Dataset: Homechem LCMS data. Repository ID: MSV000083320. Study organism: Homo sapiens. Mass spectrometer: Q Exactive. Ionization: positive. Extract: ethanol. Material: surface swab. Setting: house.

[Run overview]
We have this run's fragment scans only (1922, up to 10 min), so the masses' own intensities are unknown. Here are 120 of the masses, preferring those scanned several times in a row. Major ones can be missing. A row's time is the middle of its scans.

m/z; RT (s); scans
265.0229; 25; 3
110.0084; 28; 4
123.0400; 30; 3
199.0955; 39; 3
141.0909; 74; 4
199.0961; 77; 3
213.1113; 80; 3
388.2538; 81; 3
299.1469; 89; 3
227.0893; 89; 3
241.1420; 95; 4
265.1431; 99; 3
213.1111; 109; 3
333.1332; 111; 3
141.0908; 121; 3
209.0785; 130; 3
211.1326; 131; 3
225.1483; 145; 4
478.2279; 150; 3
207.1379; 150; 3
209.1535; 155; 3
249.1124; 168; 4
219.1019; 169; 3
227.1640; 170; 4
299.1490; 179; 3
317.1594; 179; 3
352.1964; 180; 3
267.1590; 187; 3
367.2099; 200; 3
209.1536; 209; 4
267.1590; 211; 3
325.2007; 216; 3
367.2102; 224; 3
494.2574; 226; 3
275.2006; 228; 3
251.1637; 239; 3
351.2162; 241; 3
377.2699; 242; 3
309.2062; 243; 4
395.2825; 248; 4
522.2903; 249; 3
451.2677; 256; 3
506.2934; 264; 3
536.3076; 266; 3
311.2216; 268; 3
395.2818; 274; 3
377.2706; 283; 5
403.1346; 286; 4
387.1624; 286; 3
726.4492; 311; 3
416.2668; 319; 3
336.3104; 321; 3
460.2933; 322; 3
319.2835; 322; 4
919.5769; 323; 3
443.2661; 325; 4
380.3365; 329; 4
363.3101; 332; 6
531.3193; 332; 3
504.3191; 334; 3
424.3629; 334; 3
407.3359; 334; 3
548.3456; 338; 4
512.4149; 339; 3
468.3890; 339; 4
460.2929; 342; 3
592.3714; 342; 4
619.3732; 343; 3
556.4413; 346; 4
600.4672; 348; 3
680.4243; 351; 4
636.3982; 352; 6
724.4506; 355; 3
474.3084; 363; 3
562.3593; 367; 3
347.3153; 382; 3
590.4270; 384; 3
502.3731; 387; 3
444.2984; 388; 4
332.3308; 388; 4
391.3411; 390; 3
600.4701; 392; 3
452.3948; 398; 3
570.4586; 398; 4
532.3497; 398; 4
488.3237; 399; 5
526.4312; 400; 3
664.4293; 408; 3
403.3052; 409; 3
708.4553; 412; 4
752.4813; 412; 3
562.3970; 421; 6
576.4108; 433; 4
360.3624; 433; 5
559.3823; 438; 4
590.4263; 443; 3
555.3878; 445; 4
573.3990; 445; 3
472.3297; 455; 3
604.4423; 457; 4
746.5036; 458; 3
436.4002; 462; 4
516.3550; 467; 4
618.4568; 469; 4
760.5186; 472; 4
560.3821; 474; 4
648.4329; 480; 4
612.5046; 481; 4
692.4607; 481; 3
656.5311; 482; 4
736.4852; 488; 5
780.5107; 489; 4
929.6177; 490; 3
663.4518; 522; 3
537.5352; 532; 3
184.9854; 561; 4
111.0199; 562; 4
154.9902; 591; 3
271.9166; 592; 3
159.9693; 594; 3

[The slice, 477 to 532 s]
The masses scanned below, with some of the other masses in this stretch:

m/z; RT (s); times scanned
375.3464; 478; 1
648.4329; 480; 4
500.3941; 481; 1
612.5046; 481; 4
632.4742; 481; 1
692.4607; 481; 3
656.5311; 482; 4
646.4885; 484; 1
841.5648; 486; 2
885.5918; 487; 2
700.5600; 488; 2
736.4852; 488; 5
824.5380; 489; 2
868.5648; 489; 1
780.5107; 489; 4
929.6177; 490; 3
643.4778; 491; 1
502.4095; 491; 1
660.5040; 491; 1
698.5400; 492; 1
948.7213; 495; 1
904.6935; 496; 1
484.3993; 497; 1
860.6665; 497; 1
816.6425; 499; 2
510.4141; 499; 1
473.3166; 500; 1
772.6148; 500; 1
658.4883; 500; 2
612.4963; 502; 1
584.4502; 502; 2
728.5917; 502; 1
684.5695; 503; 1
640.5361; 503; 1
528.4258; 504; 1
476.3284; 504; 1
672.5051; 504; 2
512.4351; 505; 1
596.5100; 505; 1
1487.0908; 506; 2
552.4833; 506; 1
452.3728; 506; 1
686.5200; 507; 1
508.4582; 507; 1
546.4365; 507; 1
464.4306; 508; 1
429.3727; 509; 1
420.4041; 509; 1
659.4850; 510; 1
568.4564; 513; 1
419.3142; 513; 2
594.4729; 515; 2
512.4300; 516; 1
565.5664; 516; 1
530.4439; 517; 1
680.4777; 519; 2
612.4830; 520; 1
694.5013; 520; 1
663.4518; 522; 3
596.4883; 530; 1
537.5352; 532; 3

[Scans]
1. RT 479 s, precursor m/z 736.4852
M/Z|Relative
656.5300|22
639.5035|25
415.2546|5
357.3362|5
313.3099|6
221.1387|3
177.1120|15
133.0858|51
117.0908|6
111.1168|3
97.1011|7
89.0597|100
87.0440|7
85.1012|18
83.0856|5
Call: [M+NH4]+ of C34H70O13S; a weak lead is CCCCCCCCCCCCCCCCOCCOCCOCCOCCOCCOCCOCCOCCOCCOS(=O)(=O)O or something close to it. (p = 0.54).
Peak formulas, by exact mass: 83.0856 C6H11+; 85.1012 C6H13+; 87.0440 C4H7O2+; 89.0597 C4H9O2+; 97.1011 C7H13+; 117.0908 C6H13O2+; 133.0858 C6H13O3+; 177.1120 C8H17O4+; 313.3099 C20H41O2+; 357.3362 C22H45O3+; 415.2546 C18H39O10+; 639.5035 C34H71O10+

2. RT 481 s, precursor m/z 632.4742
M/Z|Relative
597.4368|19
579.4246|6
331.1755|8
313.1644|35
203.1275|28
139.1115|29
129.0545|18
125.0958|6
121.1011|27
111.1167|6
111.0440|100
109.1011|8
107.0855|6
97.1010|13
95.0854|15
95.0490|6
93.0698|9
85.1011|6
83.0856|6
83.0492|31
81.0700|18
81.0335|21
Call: Best ion formula, uncertain: C34H66NO9+.
Peak formulas, by exact mass: 81.0335 C5H5O+; 81.0700 C6H9+; 83.0492 C5H7O+; 83.0856 C6H11+; 85.1011 C6H13+; 93.0698 C7H9+; 95.0490 C6H7O+; 95.0854 C7H11+; 97.1010 C7H13+; 107.0855 C8H11+; 109.1011 C8H13+; 111.0440 C6H7O2+; 111.1167 C8H15+; 121.1011 C9H13+; 125.0958 C8H13O+; 129.0545 C6H9O3+; 139.1115 C9H15O+; 203.1275 C10H19O4+; 313.1644 C16H25O6+; 331.1755 C16H27O7+; 579.4246 C34H59O7+; 597.4368 C34H61O8+

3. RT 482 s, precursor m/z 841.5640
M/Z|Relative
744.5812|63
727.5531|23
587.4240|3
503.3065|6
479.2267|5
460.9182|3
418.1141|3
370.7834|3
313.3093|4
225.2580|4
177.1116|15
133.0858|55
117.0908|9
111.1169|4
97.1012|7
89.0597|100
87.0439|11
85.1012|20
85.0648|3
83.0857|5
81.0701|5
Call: Best ion formula, uncertain: C38H85N2O15S+. Another ion of the same compound would help confirm this. (p = 0.53).
Peak formulas, by exact mass: 81.0701 C6H9+; 83.0857 C6H11+; 85.1012 C6H13+; 87.0439 C4H7O2+; 89.0597 C4H9O2+; 97.1012 C7H13+; 111.1169 C8H15+; 117.0908 C6H13O2+; 133.0858 C6H13O3+; 177.1116 C8H17O4+; 313.3093 C20H41O2+; 503.3065 C22H47O12+

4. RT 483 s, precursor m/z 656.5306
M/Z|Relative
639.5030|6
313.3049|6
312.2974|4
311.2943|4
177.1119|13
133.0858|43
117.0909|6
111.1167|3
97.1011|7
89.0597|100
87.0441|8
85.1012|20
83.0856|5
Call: Ion formula C34H74NO10+; adduct and structure open. (p = 1.00). Likely class: Organooxygen compounds.
Peak formulas, by exact mass: 83.0856 C6H11+; 85.1012 C6H13+; 87.0441 C4H7O2+; 97.1011 C7H13+; 117.0909 C6H13O2+; 639.5030 C34H71O10+

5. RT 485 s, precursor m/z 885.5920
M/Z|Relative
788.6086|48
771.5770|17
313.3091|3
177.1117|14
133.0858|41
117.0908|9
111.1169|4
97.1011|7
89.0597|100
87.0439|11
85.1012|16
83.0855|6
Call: By mass alone: 133.0858 C6H13O3+, 117.0908 C6H13O2+, 97.1011 C7H13+, 89.0597 C4H9O2+, 87.0439 C4H7O2+, 85.1012 C6H13+, 83.0855 C6H11+. Formula: undetermined. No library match.

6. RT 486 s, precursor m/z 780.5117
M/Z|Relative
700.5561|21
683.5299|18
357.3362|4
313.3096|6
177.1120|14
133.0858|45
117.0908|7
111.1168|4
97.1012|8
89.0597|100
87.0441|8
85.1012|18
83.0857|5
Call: Likely formula C36H74O14S ([M+NH4]+, ion C36H78NO14S+). (p = 0.71).
Ranked candidates for C36H74O14S [M+NH4]+: 49% CCCCCCCCCCCCCCCCOCCOCCOCCOCCOCCOCCOCCOCCOCCOCCOS(=O)(=O)O; 51% not listed
Peak formulas, by exact mass: 83.0857 C6H11+; 85.1012 C6H13+; 87.0441 C4H7O2+; 89.0597 C4H9O2+; 97.1012 C7H13+; 117.0908 C6H13O2+; 133.0858 C6H13O3+; 177.1120 C8H17O4+; 313.3096 C20H41O2+; 357.3362 C22H45O3+; 683.5299 C36H75O11+

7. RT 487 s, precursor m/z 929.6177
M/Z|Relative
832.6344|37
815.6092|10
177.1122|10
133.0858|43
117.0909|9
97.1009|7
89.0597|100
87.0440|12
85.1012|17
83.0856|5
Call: By mass alone: 133.0858 C6H13O3+, 117.0909 C6H13O2+, 97.1009 C7H13+, 89.0597 C4H9O2+, 87.0440 C4H7O2+, 85.1012 C6H13+, 83.0856 C6H11+. Formula: undetermined. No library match.

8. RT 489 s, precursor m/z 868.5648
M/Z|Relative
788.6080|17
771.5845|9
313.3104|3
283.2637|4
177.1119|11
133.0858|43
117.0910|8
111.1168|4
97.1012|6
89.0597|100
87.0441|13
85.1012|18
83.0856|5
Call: Mass differences fit SO3 to 788.6080. By mass alone: 133.0858 C6H13O3+, 117.0910 C6H13O2+, 97.1012 C7H13+, 89.0597 C4H9O2+, 87.0441 C4H7O2+, 85.1012 C6H13+. Formula: undetermined. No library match.

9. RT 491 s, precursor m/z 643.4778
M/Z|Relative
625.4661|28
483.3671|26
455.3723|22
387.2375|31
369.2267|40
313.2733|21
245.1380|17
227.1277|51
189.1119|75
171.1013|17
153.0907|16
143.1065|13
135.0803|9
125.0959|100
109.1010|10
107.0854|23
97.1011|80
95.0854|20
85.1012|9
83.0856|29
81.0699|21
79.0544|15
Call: Likely formula C36H66O9 ([M+H]+, ion C36H67O9+). (p = 0.94).
Peak formulas, by exact mass: 79.0544 C6H7+; 81.0699 C6H9+; 83.0856 C6H11+; 85.1012 C6H13+; 95.0854 C7H11+; 97.1011 C7H13+; 107.0854 C8H11+; 109.1010 C8H13+; 125.0959 C8H13O+; 135.0803 C9H11O+; 143.1065 C8H15O2+; 153.0907 C9H13O2+; 171.1013 C9H15O3+; 189.1119 C9H17O4+; 227.1277 C12H19O4+; 245.1380 C12H21O5+; 313.2733 C19H37O3+; 369.2267 C20H33O6+; 387.2375 C20H35O7+; 455.3723 C27H51O5+; 483.3671 C28H51O6+; 625.4661 C36H65O8+

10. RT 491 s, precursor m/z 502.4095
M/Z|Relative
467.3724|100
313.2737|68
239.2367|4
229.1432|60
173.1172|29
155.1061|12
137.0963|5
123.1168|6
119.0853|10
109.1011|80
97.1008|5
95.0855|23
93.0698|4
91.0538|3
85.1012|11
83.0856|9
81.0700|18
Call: Ion formula C28H56NO6+; adduct and structure open. (p = 1.00). Likely class: Glycerolipids.
Peak formulas, by exact mass: 81.0700 C6H9+; 83.0856 C6H11+; 85.1012 C6H13+; 95.0855 C7H11+; 97.1008 C7H13+; 109.1011 C8H13+; 119.0853 C9H11+; 123.1168 C9H15+; 137.0963 C9H13O+; 155.1061 C9H15O2+; 173.1172 C9H17O3+; 229.1432 C12H21O4+; 239.2367 C16H31O+; 313.2737 C19H37O3+; 467.3724 C28H51O5+

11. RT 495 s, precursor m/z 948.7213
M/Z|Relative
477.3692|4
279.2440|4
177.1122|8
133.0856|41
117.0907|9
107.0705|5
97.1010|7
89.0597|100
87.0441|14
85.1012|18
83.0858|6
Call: Likely formula C48H98O16 ([M+NH4]+, ion C48H102NO16+). (p = 0.89).
Ranked candidates for C48H98O16 [M+NH4]+: 48% CCCCCCCCCCCCCCCCCCOCCOCCOCCOCCOCCOCCOCCOCCOCCOCCOCCOCCOCCOCCOCCO; 52% not listed
Peak formulas, by exact mass: 83.0858 C6H11+; 85.1012 C6H13+; 87.0441 C4H7O2+; 89.0597 C4H9O2+; 97.1010 C7H13+; 107.0705 C4H11O3+; 117.0907 C6H13O2+; 133.0856 C6H13O3+; 177.1122 C8H17O4+

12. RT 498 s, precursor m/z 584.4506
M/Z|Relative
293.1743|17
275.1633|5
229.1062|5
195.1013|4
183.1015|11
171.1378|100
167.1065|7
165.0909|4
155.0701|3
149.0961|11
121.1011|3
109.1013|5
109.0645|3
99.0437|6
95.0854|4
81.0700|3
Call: Formula candidates: C33H62NO7+, score 0.78. Assuming C33H62NO7+: assigned product ions: 293.1743 C17H25O4+, 275.1633 C17H23O3+, 229.1062 C11H17O5+, 195.1013 C11H15O3+, 183.1015 C10H15O3+, 171.1378 C10H19O2+, 167.1065 C10H15O2+, 149.0961 C10H13O+, 109.1013 C8H13+, 99.0437 C5H7O2+. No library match.

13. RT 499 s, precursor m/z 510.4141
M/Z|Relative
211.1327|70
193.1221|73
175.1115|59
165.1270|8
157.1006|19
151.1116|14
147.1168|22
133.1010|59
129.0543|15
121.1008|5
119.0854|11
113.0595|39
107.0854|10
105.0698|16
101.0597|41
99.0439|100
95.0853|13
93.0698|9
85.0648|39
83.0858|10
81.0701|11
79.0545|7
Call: Likely formula C30H52O5 ([M+NH4]+, ion C30H56NO5+). (p = 0.92).
Peak formulas, by exact mass: 79.0545 C6H7+; 81.0701 C6H9+; 83.0858 C6H11+; 85.0648 C5H9O+; 93.0698 C7H9+; 95.0853 C7H11+; 99.0439 C5H7O2+; 101.0597 C5H9O2+; 105.0698 C8H9+; 107.0854 C8H11+; 113.0595 C6H9O2+; 119.0854 C9H11+; 121.1008 C9H13+; 129.0543 C6H9O3+; 133.1010 C10H13+; 147.1168 C11H15+; 151.1116 C10H15O+; 157.1006 C12H13+; 165.1270 C11H17O+; 175.1115 C12H15O+; 193.1221 C12H17O2+; 211.1327 C12H19O3+

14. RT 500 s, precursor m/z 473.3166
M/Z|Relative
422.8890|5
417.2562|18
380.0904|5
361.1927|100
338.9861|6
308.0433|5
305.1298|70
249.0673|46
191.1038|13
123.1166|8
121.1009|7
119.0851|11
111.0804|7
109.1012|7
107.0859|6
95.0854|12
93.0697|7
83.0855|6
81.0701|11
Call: Likely formula C29H45O3P ([M+H]+, ion C29H46O3P+). (p = 0.87). Likely class: Benzene and substituted derivatives.
Ranked candidates for C29H45O3P [M+H]+: 25% CC(C)(C)c1ccc(OP(C)(=O)Oc2ccc(C(C)(C)C)cc2C(C)(C)C)c(C(C)(C)C)c1; 14% bis(2,4-ditert-butylphenyl) methyl phosphite, COP(Oc1ccc(C(C)(C)C)cc1C(C)(C)C)Oc1ccc(C(C)(C)C)cc1C(C)(C)C; 11% Cc1cc(C(C)(C)C)c(OP(O)Oc2ccc(C(C)(C)C)cc2C(C)(C)C)c(C(C)(C)C)c1; 50% not listed
Peak formulas, by exact mass: 81.0701 C6H9+; 83.0855 C6H11+; 93.0697 C7H9+; 95.0854 C7H11+; 107.0859 C8H11+; 109.1012 C8H13+; 119.0851 C9H11+; 121.1009 C9H13+; 123.1166 C9H15+; 249.0673 C13H14O3P+; 305.1298 C17H22O3P+; 361.1927 C21H30O3P+; 417.2562 C25H38O3P+

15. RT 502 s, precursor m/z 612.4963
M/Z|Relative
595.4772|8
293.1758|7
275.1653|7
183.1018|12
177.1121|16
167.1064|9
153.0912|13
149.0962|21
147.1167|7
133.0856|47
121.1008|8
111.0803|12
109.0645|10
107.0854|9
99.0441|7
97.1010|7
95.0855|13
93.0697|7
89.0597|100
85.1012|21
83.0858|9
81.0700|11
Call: By mass alone: 153.0912 C9H13O2+, 149.0962 C10H13O+, 147.1167 C11H15+, 133.0856 C6H13O3+, 121.1008 C9H13+, 111.0803 C7H11O+, 109.0645 C7H9O+, 107.0854 C8H11+, 99.0441 C5H7O2+, 97.1010 C7H13+, 95.0855 C7H11+, 93.0697 C7H9+, 89.0597 C4H9O2+, 85.1012 C6H13+, 83.0858 C6H11+, 81.0700 C6H9+. Formula: undetermined. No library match.

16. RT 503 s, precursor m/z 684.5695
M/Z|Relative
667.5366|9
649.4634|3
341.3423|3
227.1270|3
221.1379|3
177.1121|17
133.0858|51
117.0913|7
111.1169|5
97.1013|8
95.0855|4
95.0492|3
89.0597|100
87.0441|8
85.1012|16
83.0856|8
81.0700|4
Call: By mass alone: 133.0858 C6H13O3+, 117.0913 C6H13O2+, 97.1013 C7H13+, 89.0597 C4H9O2+, 87.0441 C4H7O2+, 85.1012 C6H13+, 83.0856 C6H11+. Formula: undetermined. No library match.

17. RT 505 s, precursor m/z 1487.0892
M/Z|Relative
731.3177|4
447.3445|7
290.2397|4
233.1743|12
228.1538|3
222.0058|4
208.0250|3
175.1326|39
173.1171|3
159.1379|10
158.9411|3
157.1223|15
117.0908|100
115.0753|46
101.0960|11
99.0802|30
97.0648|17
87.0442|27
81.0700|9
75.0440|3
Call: Likely formula C75H152O26 ([M+NH4]+, ion C75H156NO26+). (p = 0.80).
Ranked candidates for C75H152O26 [M+NH4]+: 49% CC(O)COC(C)COC(C)COC(C)COC(C)COC(C)COC(C)COC(C)COC(C)COC(C)COC(C)COC(C)COC(C)COC(C)COC(C)COC(C)COC(C)COC(C)COC(C)COC(C)COC(C)COC(C)COC(C)COC(C)COC(C)CO; 51% not listed
Peak formulas, by exact mass: 81.0700 C6H9+; 87.0442 C4H7O2+; 97.0648 C6H9O+; 99.0802 C6H11O+; 101.0960 C6H13O+; 115.0753 C6H11O2+; 117.0908 C6H13O2+; 157.1223 C9H17O2+; 159.1379 C9H19O2+; 175.1326 C9H19O3+; 233.1743 C12H25O4+

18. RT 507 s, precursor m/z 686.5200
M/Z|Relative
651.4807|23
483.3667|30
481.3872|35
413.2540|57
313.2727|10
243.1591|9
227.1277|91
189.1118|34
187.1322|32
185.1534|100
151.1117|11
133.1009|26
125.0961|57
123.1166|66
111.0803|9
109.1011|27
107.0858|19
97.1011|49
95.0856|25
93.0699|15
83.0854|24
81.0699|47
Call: Best ion formula, uncertain: C38H72NO9+.
Peak formulas, by exact mass: 81.0699 C6H9+; 83.0854 C6H11+; 93.0699 C7H9+; 95.0856 C7H11+; 97.1011 C7H13+; 107.0858 C8H11+; 109.1011 C8H13+; 111.0803 C7H11O+; 123.1166 C9H15+; 125.0961 C8H13O+; 133.1009 C10H13+; 151.1117 C10H15O+; 185.1534 C11H21O2+; 187.1322 C10H19O3+; 189.1118 C9H17O4+; 227.1277 C12H19O4+; 243.1591 C13H23O4+; 313.2727 C19H37O3+; 413.2540 C22H37O7+; 481.3872 C29H53O5+; 483.3667 C28H51O6+; 651.4807 C38H67O8+

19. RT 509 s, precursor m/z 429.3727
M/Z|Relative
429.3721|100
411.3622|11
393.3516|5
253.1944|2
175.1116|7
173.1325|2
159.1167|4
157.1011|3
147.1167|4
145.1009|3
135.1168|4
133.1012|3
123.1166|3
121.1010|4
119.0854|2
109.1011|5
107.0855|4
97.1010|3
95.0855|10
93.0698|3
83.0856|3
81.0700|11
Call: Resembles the [M+H]+ spectrum of 7-Oxocholesterol (CC(C)CCCC(C)C1CCC2C3C(=O)C=C4CC(O)CCC4(C)C3CCC12C, m/z 401.3414); the precursor differs by +C2H4. 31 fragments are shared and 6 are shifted. Ion C29H49O2+, neutral C29H48O2. The link is tentative.
Peak formulas, by exact mass: 81.0700 C6H9+; 83.0856 C6H11+; 93.0698 C7H9+; 95.0855 C7H11+; 97.1010 C7H13+; 107.0855 C8H11+; 109.1011 C8H13+; 119.0854 C9H11+; 121.1010 C9H13+; 123.1166 C9H15+; 133.1012 C10H13+; 135.1168 C10H15+; 145.1009 C11H13+; 147.1167 C11H15+; 157.1011 C12H13+; 159.1167 C12H15+; 173.1325 C13H17+; 175.1116 C12H15O+; 393.3516 C29H45+; 411.3622 C29H47O+; 429.3721 C29H49O2+ (precursor)

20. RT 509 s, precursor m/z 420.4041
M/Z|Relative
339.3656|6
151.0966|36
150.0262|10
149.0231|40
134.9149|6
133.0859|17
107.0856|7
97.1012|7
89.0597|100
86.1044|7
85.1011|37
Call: Likely formula C24H50O4 ([M+NH4]+, ion C24H54NO4+). (p = 0.96).
Ranked candidates for C24H50O4 [M+NH4]+: 43% 2-[2-(2-octadecoxyethoxy)ethoxy]ethanol, CCCCCCCCCCCCCCCCCCOCCOCCOCCO; 8% CC(C)CCCCCCCCCCCCCCCOCCOCCOCCO (in silico); 49% not listed
Peak formulas, by exact mass: 85.1011 C6H13+; 97.1012 C7H13+; 107.0856 C8H11+; 151.0966 C6H15O4+

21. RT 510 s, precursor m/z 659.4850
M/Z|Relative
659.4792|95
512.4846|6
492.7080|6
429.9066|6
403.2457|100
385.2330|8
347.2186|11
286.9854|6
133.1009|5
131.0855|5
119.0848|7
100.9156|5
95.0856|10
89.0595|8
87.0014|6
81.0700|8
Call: By mass alone: 131.0855 C10H11+, 119.0848 C9H11+, 95.0856 C7H11+, 89.0595 C4H9O2+, 81.0700 C6H9+. Formula: undetermined. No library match.

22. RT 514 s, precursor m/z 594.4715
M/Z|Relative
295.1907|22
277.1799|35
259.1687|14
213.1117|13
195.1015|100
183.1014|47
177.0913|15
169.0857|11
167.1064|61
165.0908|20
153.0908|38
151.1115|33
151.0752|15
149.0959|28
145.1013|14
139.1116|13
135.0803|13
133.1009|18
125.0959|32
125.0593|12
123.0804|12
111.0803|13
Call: Likely formula C35H60O6 ([M+NH4]+, ion C35H64NO6+). (p = 0.94).
Peak formulas, by exact mass: 111.0803 C7H11O+; 123.0804 C8H11O+; 125.0593 C7H9O2+; 125.0959 C8H13O+; 133.1009 C10H13+; 135.0803 C9H11O+; 139.1116 C9H15O+; 145.1013 C11H13+; 149.0959 C10H13O+; 151.0752 C9H11O2+; 151.1115 C10H15O+; 153.0908 C9H13O2+; 165.0908 C10H13O2+; 167.1064 C10H15O2+; 169.0857 C9H13O3+; 177.0913 C11H13O2+; 183.1014 C10H15O3+; 195.1015 C11H15O3+; 213.1117 C11H17O4+; 259.1687 C17H23O2+; 277.1799 C17H25O3+; 295.1907 C17H27O4+

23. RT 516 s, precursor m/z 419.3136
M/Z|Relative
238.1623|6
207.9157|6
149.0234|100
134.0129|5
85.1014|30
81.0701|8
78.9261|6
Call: [M+H]+ of C26H42O4; a weak lead is Diisononyl phthalate, CC(C)CCCCCCOC(=O)c1ccccc1C(=O)OCCCCCCC(C)C or something close to it. (p = 0.51). Likely class: Benzene and substituted derivatives.
Peak formulas, by exact mass: 81.0701 C6H9+; 85.1014 C6H13+; 149.0234 C8H5O3+

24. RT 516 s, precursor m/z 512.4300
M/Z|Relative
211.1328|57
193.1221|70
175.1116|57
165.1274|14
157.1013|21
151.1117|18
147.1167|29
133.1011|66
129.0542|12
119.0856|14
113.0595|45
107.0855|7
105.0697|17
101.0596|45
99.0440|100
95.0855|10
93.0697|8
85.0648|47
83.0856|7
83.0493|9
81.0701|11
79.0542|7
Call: Best ion formula, uncertain: C30H58NO5+. (p = 0.78).
Peak formulas, by exact mass: 79.0542 C6H7+; 81.0701 C6H9+; 83.0493 C5H7O+; 83.0856 C6H11+; 85.0648 C5H9O+; 93.0697 C7H9+; 95.0855 C7H11+; 99.0440 C5H7O2+; 101.0596 C5H9O2+; 105.0697 C8H9+; 107.0855 C8H11+; 113.0595 C6H9O2+; 119.0856 C9H11+; 129.0542 C6H9O3+; 133.1011 C10H13+; 147.1167 C11H15+; 151.1117 C10H15O+; 157.1013 C12H13+; 165.1274 C11H17O+; 175.1116 C12H15O+; 193.1221 C12H17O2+; 211.1328 C12H19O3+

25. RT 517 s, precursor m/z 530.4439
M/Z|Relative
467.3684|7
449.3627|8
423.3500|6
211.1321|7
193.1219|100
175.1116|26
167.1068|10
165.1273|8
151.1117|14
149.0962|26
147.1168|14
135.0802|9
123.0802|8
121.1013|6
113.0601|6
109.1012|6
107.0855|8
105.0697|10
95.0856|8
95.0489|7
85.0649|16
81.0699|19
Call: Likely formula C30H56O6 ([M+NH4]+, ion C30H60NO6+). (p = 0.72).
Peak formulas, by exact mass: 81.0699 C6H9+; 85.0649 C5H9O+; 95.0489 C6H7O+; 95.0856 C7H11+; 105.0697 C8H9+; 107.0855 C8H11+; 109.1012 C8H13+; 113.0601 C6H9O2+; 121.1013 C9H13+; 123.0802 C8H11O+; 135.0802 C9H11O+; 147.1168 C11H15+; 149.0962 C10H13O+; 151.1117 C10H15O+; 165.1273 C11H17O+; 167.1068 C10H15O2+; 175.1116 C12H15O+; 193.1219 C12H17O2+; 211.1321 C12H19O3+; 449.3627 C28H49O4+

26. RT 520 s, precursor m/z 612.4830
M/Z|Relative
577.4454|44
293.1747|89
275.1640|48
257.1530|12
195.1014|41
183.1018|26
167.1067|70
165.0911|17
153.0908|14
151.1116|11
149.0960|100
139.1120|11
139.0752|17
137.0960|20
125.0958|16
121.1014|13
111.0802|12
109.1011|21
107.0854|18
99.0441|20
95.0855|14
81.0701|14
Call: Best ion formula, uncertain: C35H66NO7+. (p = 0.58).
Peak formulas, by exact mass: 81.0701 C6H9+; 95.0855 C7H11+; 99.0441 C5H7O2+; 107.0854 C8H11+; 109.1011 C8H13+; 111.0802 C7H11O+; 121.1014 C9H13+; 125.0958 C8H13O+; 137.0960 C9H13O+; 139.0752 C8H11O2+; 139.1120 C9H15O+; 149.0960 C10H13O+; 151.1116 C10H15O+; 153.0908 C9H13O2+; 165.0911 C10H13O2+; 167.1067 C10H15O2+; 183.1018 C10H15O3+; 195.1014 C11H15O3+; 257.1530 C17H21O2+; 275.1640 C17H23O3+; 293.1747 C17H25O4+; 577.4454 C35H61O6+

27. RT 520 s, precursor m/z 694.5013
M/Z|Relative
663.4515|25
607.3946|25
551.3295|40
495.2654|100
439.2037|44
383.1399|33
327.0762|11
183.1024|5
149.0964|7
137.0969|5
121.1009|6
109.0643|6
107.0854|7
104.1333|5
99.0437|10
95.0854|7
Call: By mass alone: 149.0964 C10H13O+, 121.1009 C9H13+, 107.0854 C8H11+, 95.0854 C7H11+. Formula: undetermined. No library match.

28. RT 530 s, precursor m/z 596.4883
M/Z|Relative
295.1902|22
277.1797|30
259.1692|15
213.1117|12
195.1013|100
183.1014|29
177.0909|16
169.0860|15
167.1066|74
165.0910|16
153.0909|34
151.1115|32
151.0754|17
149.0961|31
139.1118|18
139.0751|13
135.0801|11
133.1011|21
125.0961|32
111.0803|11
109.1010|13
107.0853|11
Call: Likely formula C35H62O6 ([M+NH4]+, ion C35H66NO6+). (p = 0.95).
Peak formulas, by exact mass: 107.0853 C8H11+; 109.1010 C8H13+; 111.0803 C7H11O+; 125.0961 C8H13O+; 133.1011 C10H13+; 135.0801 C9H11O+; 139.0751 C8H11O2+; 139.1118 C9H15O+; 149.0961 C10H13O+; 151.0754 C9H11O2+; 151.1115 C10H15O+; 153.0909 C9H13O2+; 165.0910 C10H13O2+; 167.1066 C10H15O2+; 169.0860 C9H13O3+; 177.0909 C11H13O2+; 183.1014 C10H15O3+; 195.1013 C11H15O3+; 213.1117 C11H17O4+; 259.1692 C17H23O2+; 277.1797 C17H25O3+; 295.1902 C17H27O4+

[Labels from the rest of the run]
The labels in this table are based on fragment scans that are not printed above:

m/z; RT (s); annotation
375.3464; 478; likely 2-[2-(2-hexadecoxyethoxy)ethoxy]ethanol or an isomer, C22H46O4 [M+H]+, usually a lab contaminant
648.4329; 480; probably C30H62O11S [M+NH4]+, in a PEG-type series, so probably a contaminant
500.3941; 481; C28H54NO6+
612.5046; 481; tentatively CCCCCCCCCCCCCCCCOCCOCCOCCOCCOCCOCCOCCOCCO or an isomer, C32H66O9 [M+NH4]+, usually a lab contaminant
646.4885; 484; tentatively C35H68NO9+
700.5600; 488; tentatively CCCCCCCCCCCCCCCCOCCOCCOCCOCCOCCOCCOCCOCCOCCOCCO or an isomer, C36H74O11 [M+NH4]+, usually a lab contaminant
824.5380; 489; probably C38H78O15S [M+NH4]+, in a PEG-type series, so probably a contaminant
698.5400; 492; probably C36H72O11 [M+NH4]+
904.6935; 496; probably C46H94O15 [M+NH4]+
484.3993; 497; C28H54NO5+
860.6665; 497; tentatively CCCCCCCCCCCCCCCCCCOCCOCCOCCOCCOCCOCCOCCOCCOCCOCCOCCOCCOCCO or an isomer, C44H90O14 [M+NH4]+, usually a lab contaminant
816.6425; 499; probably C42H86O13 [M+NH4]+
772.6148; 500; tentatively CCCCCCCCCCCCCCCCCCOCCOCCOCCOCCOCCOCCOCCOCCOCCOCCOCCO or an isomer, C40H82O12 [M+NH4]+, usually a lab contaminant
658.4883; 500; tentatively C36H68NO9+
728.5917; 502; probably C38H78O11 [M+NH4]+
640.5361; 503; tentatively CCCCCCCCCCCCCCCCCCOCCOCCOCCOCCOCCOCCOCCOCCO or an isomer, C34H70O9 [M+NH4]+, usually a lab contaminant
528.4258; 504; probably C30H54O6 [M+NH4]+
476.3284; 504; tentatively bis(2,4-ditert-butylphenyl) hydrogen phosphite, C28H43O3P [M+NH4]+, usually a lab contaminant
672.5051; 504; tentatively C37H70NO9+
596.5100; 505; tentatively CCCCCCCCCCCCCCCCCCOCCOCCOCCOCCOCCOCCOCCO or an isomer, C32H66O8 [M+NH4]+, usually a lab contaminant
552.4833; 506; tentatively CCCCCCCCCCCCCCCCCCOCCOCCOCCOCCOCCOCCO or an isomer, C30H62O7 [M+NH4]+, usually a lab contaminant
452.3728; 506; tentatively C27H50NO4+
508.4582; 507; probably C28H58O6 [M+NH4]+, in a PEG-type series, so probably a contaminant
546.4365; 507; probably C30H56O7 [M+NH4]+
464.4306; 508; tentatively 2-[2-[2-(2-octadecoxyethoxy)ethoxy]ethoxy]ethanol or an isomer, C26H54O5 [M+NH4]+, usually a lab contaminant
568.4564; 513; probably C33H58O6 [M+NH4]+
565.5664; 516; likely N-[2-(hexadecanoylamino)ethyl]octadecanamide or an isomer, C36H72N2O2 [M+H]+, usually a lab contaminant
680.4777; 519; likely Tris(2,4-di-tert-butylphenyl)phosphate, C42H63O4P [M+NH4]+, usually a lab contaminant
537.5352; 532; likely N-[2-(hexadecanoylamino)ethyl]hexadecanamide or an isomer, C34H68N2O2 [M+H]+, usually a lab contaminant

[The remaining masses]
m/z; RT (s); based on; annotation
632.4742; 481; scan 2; tentatively C34H66NO9+
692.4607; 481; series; likely a PEG-type polymer or detergent, in a series with steps of C2H4O
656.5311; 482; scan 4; C34H74NO10+, in a PEG-type series, so probably a contaminant
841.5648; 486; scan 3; tentatively C38H85N2O15S+
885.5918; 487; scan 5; unassigned
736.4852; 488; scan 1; tentatively CCCCCCCCCCCCCCCCOCCOCCOCCOCCOCCOCCOCCOCCOCCOS(=O)(=O)O or an isomer, C34H70O13S [M+NH4]+, usually a lab contaminant
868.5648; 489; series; likely a PEG-type polymer or detergent, in a series with steps of C2H4O
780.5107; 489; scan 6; probably C36H74O14S [M+NH4]+, in a PEG-type series, so probably a contaminant
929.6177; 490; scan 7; unassigned
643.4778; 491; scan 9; probably C36H66O9 [M+H]+
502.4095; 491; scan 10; C28H56NO6+
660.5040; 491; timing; probably [M+NH4]+ of the molecule that gives 643.4778 (C36H66O9)
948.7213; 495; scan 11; probably C48H98O16 [M+NH4]+
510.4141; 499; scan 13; probably C30H52O5 [M+NH4]+
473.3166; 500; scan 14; probably C29H45O3P [M+H]+
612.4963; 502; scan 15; unassigned
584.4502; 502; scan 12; unassigned
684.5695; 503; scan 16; unassigned
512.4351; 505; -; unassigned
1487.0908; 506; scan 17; probably C75H152O26 [M+NH4]+
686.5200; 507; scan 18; tentatively C38H72NO9+
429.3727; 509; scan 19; probably C29H48O2 [M+H]+
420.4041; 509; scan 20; probably C24H50O4 [M+NH4]+, in a PEG-type series, so probably a contaminant
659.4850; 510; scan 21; unassigned
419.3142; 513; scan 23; tentatively Diisononyl phthalate or an isomer, C26H42O4 [M+H]+, usually a lab contaminant
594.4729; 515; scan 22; probably C35H60O6 [M+NH4]+
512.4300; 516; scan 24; tentatively C30H58NO5+
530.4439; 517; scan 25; probably C30H56O6 [M+NH4]+
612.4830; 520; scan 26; tentatively C35H66NO7+
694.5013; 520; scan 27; unassigned
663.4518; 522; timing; probably [M+H]+ of the molecule that gives 680.4777 (likely Tris(2,4-di-tert-butylphenyl)phosphate), usually a lab contaminant
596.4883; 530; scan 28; probably C35H62O6 [M+NH4]+

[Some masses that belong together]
- At 491 s, 2 masses probably come from one molecule, C36H66O9: 643.4778 [M+H]+ and 660.5040 [M+NH4]+.
- At 519 s, 2 masses probably come from one molecule, likely Tris(2,4-di-tert-butylphenyl)phosphate (C42H63O4P), usually a lab contaminant: 680.4777 [M+NH4]+ and 663.4518 [M+H]+.